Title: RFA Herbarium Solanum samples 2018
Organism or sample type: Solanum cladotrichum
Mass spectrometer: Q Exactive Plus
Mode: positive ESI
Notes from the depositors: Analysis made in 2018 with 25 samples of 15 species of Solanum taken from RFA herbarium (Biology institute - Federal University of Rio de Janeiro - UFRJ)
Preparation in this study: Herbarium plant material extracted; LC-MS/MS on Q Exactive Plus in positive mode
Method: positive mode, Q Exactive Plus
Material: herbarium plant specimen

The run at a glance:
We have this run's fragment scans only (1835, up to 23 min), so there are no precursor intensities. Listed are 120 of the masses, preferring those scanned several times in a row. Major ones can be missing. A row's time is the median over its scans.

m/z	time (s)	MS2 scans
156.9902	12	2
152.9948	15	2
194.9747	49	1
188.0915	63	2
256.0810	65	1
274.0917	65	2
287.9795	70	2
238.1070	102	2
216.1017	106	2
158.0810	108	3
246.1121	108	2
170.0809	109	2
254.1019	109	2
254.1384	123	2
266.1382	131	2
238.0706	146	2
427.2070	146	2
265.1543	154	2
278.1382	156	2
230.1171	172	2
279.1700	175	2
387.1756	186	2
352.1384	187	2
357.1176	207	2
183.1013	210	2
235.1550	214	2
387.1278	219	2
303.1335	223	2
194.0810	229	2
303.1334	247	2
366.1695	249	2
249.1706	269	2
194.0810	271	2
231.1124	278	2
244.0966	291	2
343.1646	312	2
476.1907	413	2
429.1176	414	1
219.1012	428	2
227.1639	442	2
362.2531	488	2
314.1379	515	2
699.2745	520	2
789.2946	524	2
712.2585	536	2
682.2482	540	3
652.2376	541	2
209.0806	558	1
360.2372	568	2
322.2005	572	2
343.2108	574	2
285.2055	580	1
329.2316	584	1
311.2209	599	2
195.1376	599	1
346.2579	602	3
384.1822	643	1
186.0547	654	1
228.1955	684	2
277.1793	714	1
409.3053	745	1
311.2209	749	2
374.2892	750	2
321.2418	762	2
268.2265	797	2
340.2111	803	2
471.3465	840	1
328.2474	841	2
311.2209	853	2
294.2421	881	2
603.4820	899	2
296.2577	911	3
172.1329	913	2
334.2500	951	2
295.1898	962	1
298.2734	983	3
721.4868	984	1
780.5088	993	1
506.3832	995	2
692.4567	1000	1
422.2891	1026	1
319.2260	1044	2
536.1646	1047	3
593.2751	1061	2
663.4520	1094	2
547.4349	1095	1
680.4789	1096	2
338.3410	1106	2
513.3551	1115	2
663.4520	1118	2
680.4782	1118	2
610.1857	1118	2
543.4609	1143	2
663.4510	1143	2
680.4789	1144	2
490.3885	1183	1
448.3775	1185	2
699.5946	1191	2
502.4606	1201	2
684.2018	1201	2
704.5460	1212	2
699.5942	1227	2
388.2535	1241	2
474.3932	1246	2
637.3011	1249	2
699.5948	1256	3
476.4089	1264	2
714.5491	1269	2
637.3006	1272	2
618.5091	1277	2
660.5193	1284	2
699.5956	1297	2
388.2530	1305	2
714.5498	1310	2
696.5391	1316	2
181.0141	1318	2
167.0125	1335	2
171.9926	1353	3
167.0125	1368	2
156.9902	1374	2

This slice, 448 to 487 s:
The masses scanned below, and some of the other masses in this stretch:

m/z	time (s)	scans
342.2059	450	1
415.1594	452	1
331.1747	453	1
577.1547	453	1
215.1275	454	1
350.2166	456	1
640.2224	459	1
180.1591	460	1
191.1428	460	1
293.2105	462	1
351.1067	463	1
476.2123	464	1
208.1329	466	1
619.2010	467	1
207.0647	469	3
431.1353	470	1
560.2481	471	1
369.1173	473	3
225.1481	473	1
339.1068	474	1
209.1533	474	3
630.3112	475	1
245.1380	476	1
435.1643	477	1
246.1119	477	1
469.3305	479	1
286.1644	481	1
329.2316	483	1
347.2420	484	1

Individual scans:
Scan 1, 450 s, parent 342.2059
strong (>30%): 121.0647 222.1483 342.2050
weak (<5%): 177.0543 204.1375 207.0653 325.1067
Composition C21H28NO3+; not identified further.
Annotated peaks: 121.0647 C8H9O+; 204.1375 C13H18NO+; 222.1483 C13H20NO2+; 342.2050 C21H28NO3+ precursor

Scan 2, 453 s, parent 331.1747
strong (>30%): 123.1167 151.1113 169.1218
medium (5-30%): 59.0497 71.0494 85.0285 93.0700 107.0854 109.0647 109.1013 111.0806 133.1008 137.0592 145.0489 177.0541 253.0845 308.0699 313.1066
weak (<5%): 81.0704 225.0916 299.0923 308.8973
Composition C16H27O7+; not identified further.
Annotated peaks: 59.0497 C3H7O+; 71.0494 C4H7O+; 81.0704 C6H9+; 85.0285 C4H5O2+; 93.0700 C7H9+; 107.0854 C8H11+; 109.0647 C7H9O+; 109.1013 C8H13+; 111.0806 C7H11O+; 123.1167 C9H15+; 133.1008 C10H13+; 137.0592 C8H9O2+; 145.0489 C6H9O4+; 151.1113 C10H15O+; 169.1218 C10H17O2+; 177.0541 C10H9O3+
Ranked candidates for C16H26O7 [M+H]+: Picrocrocin, CC1=C(C=O)C(C)(C)CC(OC2OC(CO)C(O)C(O)C2O)C1, p=0.10; other, p=0.90

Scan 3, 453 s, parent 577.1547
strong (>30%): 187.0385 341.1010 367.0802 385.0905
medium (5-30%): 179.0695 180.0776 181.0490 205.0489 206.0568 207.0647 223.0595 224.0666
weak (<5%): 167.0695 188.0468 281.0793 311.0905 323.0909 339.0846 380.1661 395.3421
Likely formula C27H28O14 ([M+H]+, ion C27H29O14+).
Annotated peaks: 179.0695 C10H11O3+; 180.0776 C10H12O3+•; 181.0490 C9H9O4+; 187.0385 C11H7O3+; 205.0489 C11H9O4+; 206.0568 C11H10O4+•; 207.0647 C11H11O4+; 223.0595 C11H11O5+; 341.1010 C19H17O6+; 367.0802 C20H15O7+; 385.0905 C20H17O8+

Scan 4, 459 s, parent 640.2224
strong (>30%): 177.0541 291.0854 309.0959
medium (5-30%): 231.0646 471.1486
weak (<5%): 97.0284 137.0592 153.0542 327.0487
Likely formula C29H34O15 ([M+NH4]+, ion C29H38NO15+).
Annotated peaks: 177.0541 C10H9O3+; 231.0646 C13H11O4+; 291.0854 C15H15O6+; 309.0959 C15H17O7+; 327.0487 C17H11O7+; 471.1486 C21H27O12+

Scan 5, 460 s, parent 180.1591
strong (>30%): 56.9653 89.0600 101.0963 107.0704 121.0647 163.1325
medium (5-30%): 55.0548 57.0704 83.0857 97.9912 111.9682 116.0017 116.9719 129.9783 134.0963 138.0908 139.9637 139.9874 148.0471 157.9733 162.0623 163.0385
Ion formula probably C8H22NO3+.
Annotated peaks: 55.0548 C4H7+; 57.0704 C4H9+; 83.0857 C6H11+; 89.0600 C4H9O2+; 101.0963 C6H13O+; 107.0704 C4H11O3+; 163.1325 C8H19O3+

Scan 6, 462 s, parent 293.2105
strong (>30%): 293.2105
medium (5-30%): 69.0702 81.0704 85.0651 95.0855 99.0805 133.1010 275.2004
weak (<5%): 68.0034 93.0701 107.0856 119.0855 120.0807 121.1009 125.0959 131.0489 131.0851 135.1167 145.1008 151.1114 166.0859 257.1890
Precursor loses H2O to 275.2004, 2 H2O to 257.1890. By mass alone: 151.1114 C10H15O+, 145.1008 C11H13+, 135.1167 C10H15+, 133.1010 C10H13+, 131.0851 C10H11+, 125.0959 C8H13O+, 121.1009 C9H13+, 119.0855 C9H11+, 107.0856 C8H11+, 99.0805 C6H11O+, 95.0855 C7H11+, 93.0701 C7H9+, 85.0651 C5H9O+, 69.0702 C5H9+. No formula scored well. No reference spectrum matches.

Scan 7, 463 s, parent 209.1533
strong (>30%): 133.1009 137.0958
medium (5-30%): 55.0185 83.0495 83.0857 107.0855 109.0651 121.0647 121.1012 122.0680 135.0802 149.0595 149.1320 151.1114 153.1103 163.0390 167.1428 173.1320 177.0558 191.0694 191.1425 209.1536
Composition C13H21O2+; not identified further.
Annotated peaks: 55.0185 C3H3O+; 83.0495 C5H7O+; 83.0857 C6H11+; 107.0855 C8H11+; 109.0651 C7H9O+; 121.0647 C8H9O+; 121.1012 C9H13+; 133.1009 C10H13+; 135.0802 C9H11O+; 137.0958 C9H13O+; 149.1320 C11H17+; 151.1114 C10H15O+; 167.1428 C11H19O+; 173.1320 C13H17+; 191.1425 C13H19O+; 209.1536 C13H21O2+ precursor

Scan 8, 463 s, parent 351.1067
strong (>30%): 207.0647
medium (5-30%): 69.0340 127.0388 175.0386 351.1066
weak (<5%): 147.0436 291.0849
Composition C17H19O8+; not identified further.
Annotated peaks: 69.0340 C4H5O+; 127.0388 C6H7O3+; 175.0386 C10H7O3+; 207.0647 C11H11O4+; 351.1066 C17H19O8+ precursor

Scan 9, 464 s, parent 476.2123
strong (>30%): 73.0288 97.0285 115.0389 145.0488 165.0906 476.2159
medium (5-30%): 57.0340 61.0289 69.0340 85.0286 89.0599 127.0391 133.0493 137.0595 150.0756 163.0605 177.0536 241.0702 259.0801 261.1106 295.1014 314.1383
Likely formula C21H30O11 ([M+NH4]+, ion C21H34NO11+). Likely class: Organooxygen compounds.
Annotated peaks: 57.0340 C3H5O+; 61.0289 C2H5O2+; 69.0340 C4H5O+; 73.0288 C3H5O2+; 85.0286 C4H5O2+; 89.0599 C4H9O2+; 97.0285 C5H5O2+; 115.0389 C5H7O3+; 127.0391 C6H7O3+; 133.0493 C5H9O4+; 137.0595 C8H9O2+; 145.0488 C6H9O4+; 150.0756 C5H12NO4+; 163.0605 C6H11O5+; 165.0906 C10H13O2+; 177.0536 C10H9O3+; 241.0702 C11H13O6+; 259.0801 C11H15O7+; 295.1014 C11H19O9+; 314.1383 C18H20NO4+; 476.2159 C21H34NO11+ precursor
Ranked candidates for C21H30O11 [M+NH4]+: Gein, C=CCc1ccc(OC2OC(COC3OCC(O)C(O)C3O)C(O)C(O)C2O)c(OC)c1, p=0.44; other, p=0.56

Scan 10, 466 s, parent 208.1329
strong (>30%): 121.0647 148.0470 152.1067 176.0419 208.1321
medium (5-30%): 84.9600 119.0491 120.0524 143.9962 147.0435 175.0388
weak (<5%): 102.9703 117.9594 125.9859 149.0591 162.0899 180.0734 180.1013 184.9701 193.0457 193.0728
Ion formula probably C12H18NO2+.

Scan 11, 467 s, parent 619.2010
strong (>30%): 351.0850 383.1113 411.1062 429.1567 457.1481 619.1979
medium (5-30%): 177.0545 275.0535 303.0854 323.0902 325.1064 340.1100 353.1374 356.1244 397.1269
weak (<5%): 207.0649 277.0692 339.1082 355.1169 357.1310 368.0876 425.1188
Ion formula probably C30H35O14+.
Annotated peaks: 177.0545 C10H9O3+; 207.0649 C11H11O4+; 303.0854 C16H15O6+; 323.0902 C19H15O5+; 325.1064 C19H17O5+; 351.0850 C20H15O6+; 353.1374 C21H21O5+; 355.1169 C20H19O6+; 356.1244 C20H20O6+•; 383.1113 C21H19O7+; 397.1269 C22H21O7+; 411.1062 C22H19O8+; 457.1481 C24H25O9+; 619.1979 C30H35O14+ precursor

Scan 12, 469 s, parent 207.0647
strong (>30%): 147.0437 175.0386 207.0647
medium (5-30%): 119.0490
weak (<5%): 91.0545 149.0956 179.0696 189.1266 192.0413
[M+H-H2O]+ of Sinapic acid (C11H12O5); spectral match. COc1cc(C=CC(=O)O)cc(OC)c1O.
Annotated peaks: 91.0545 C7H7+ benzyl/tropylium; 119.0490 C8H7O+; 147.0437 C9H7O2+ coumaroyl acylium; 175.0386 C10H7O3+; 179.0696 C10H11O3+; 207.0647 C11H11O4+ precursor

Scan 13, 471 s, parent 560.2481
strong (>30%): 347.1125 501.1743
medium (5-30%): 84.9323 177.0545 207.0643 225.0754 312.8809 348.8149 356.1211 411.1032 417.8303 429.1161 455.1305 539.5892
Precursor loses C3H9N to 501.1743. Candidate ion formulas, none certain: C29H38NO10+ 0.63. Assuming C29H38NO10+: assigned ions: 501.1743 C26H29O10+, 429.1161 C22H21O9+, 347.1125 C18H19O7+, 225.0754 C11H13O5+, 207.0643 C11H11O4+, 177.0545 C10H9O3+. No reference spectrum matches.

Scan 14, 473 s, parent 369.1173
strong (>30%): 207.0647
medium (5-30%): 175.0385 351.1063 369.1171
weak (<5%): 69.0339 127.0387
Composition C17H21O9+; not identified further.
Annotated peaks: 127.0387 C6H7O3+; 175.0385 C10H7O3+; 207.0647 C11H11O4+; 351.1063 C17H19O8+; 369.1171 C17H21O9+ precursor

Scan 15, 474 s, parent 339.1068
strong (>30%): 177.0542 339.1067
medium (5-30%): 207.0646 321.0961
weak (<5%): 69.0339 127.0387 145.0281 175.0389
Composition C16H19O8+; not identified further. Likely class: Cinnamic acids and derivatives.
Annotated peaks: 145.0281 C9H5O2+; 177.0542 C10H9O3+; 207.0646 C11H11O4+; 321.0961 C16H17O7+; 339.1067 C16H19O8+ precursor

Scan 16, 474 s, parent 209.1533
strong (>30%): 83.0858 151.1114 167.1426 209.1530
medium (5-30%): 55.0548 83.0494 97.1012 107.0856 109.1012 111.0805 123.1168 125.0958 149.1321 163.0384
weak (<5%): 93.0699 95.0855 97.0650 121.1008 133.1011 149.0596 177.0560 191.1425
Composition C13H21O2+; not identified further.
Annotated peaks: 55.0548 C4H7+; 83.0494 C5H7O+; 83.0858 C6H11+; 97.1012 C7H13+; 107.0856 C8H11+; 109.1012 C8H13+; 111.0805 C7H11O+; 121.1008 C9H13+; 123.1168 C9H15+; 125.0958 C8H13O+; 133.1011 C10H13+; 149.1321 C11H17+; 151.1114 C10H15O+; 167.1426 C11H19O+; 209.1530 C13H21O2+ precursor

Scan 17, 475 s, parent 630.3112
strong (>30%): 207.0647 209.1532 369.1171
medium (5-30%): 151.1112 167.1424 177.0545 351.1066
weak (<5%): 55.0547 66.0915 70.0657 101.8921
Ion formula probably C30H48NO13+.
Annotated peaks: 55.0547 C4H7+; 151.1112 C10H15O+; 167.1424 C11H19O+; 177.0545 C10H9O3+; 207.0647 C11H11O4+; 209.1532 C13H21O2+; 351.1066 C17H19O8+; 369.1171 C17H21O9+

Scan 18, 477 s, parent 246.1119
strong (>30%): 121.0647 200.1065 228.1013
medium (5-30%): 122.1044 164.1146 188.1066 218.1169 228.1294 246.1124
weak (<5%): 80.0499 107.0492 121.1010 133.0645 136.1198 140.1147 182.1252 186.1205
Composition C14H16NO3+; not identified further.
Annotated peaks: 121.0647 C8H9O+; 188.1066 C12H14NO+; 200.1065 C13H14NO+; 218.1169 C13H16NO2+; 228.1013 C14H14NO2+; 246.1124 C14H16NO3+ precursor

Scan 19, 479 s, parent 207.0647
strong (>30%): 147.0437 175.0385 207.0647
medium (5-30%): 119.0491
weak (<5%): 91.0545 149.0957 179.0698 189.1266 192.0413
Composition C11H11O4+; not identified further. Likely class: Cinnamic acids and derivatives.
Annotated peaks: 119.0491 C8H7O+; 147.0437 C9H7O2+; 175.0385 C10H7O3+; 207.0647 C11H11O4+ precursor

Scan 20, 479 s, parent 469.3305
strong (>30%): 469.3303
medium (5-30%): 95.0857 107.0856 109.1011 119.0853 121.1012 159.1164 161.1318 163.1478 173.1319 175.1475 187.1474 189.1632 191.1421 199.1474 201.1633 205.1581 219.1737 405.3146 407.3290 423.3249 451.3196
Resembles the [M+H]+ spectrum of a known compound (C=C(C)C1CCC2(C(=O)O)CCC3(C)C(CCC4C5(C)CCC(=O)C(C)(C)C5C(O)CC43C)C12, m/z 471.3469); the precursor differs by -H2. (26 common, 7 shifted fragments) Likely C30H44O4, observed as [M+H]+. Treat the relationship as a lead only.
Annotated peaks: 95.0857 C7H11+; 107.0856 C8H11+; 109.1011 C8H13+; 119.0853 C9H11+; 121.1012 C9H13+; 159.1164 C12H15+; 161.1318 C12H17+; 163.1478 C12H19+; 173.1319 C13H17+; 175.1475 C13H19+; 187.1474 C14H19+; 189.1632 C14H21+; 191.1421 C13H19O+; 199.1474 C15H19+; 201.1633 C15H21+; 205.1581 C14H21O+; 219.1737 C15H23O+; 405.3146 C29H41O+; 407.3290 C29H43O+; 451.3196 C30H43O3+; 469.3303 C30H45O4+ precursor

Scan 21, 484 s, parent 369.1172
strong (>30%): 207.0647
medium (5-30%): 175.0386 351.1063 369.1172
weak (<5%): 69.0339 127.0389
Tentatively Sinapoylhexoside, COc1cc(C=CC(=O)OC2OC(CO)C(O)C(O)C2O)cc(OC)c1O or a related isomer (C17H22O10, [M+H-H2O]+). Likely class: Cinnamic acids and derivatives.
Annotated peaks: 175.0386 C10H7O3+; 207.0647 C11H11O4+; 351.1063 C17H19O8+; 369.1172 C17H21O9+ precursor
Ranked candidates for C17H22O10 [M+H-H2O]+: Sinapoylhexoside, COc1cc(C=CC(=O)OC2OC(CO)C(O)C(O)C2O)cc(OC)c1O, p=0.20; COc1cc(C=CC(=O)OC(C=O)C(O)C(O)C(O)CO)cc(OC)c1O, p=0.07; COc1cc(C=CC(=O)OC2C(O)OC(CO)C(O)C2O)cc(OC)c1O (in silico), p=0.03; other, p=0.70

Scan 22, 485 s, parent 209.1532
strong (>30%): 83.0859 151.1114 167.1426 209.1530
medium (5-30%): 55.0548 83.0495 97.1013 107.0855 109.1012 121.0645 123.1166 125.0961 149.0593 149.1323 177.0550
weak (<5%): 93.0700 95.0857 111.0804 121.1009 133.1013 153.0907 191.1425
Composition C13H21O2+; not identified further.
Annotated peaks: 55.0548 C4H7+; 83.0495 C5H7O+; 83.0859 C6H11+; 97.1013 C7H13+; 107.0855 C8H11+; 109.1012 C8H13+; 111.0804 C7H11O+; 121.0645 C8H9O+; 121.1009 C9H13+; 123.1166 C9H15+; 125.0961 C8H13O+; 133.1013 C10H13+; 149.1323 C11H17+; 151.1114 C10H15O+; 167.1426 C11H19O+; 209.1530 C13H21O2+ precursor

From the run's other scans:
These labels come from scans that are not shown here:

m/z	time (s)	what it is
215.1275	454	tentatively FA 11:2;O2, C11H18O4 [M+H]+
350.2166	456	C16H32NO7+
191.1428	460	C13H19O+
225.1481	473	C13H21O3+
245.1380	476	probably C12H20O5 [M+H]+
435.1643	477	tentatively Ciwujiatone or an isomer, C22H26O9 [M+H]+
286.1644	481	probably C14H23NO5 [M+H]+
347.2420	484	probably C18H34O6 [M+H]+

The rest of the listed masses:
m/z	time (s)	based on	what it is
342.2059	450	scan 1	C21H28NO3+
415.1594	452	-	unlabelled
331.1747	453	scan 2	C16H27O7+
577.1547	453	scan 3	probably C27H28O14 [M+H]+
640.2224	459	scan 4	probably C29H34O15 [M+NH4]+
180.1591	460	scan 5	tentatively C8H22NO3+
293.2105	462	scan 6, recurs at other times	unlabelled (perhaps background, or a peak's tail)
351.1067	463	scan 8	C17H19O8+
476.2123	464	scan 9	probably C21H30O11 [M+NH4]+
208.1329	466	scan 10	tentatively C12H18NO2+
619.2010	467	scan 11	tentatively C30H35O14+
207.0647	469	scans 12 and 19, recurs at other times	putatively Sinapic acid, C11H12O5 [M+H-H2O]+ (perhaps background, or a peak's tail)
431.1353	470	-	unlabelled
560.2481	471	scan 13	unlabelled
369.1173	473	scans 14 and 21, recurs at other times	tentatively Sinapoylhexoside or an isomer, C17H22O10 [M+H-H2O]+ (perhaps background, or a peak's tail)
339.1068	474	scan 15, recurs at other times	C16H19O8+ (perhaps background, or a peak's tail)
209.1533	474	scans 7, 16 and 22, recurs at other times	C13H21O2+ (perhaps background, or a peak's tail)
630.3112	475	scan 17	tentatively C30H48NO13+
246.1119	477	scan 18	C14H16NO3+
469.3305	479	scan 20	probably C30H44O4 [M+H]+
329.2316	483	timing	probably [M+H-H2O]+ of the molecule that gives 347.2420 (C18H34O6)

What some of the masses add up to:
- At 484 s, 2 masses probably come from one molecule, C18H34O6: 347.2420 [M+H]+ and 329.2316 [M+H-H2O]+.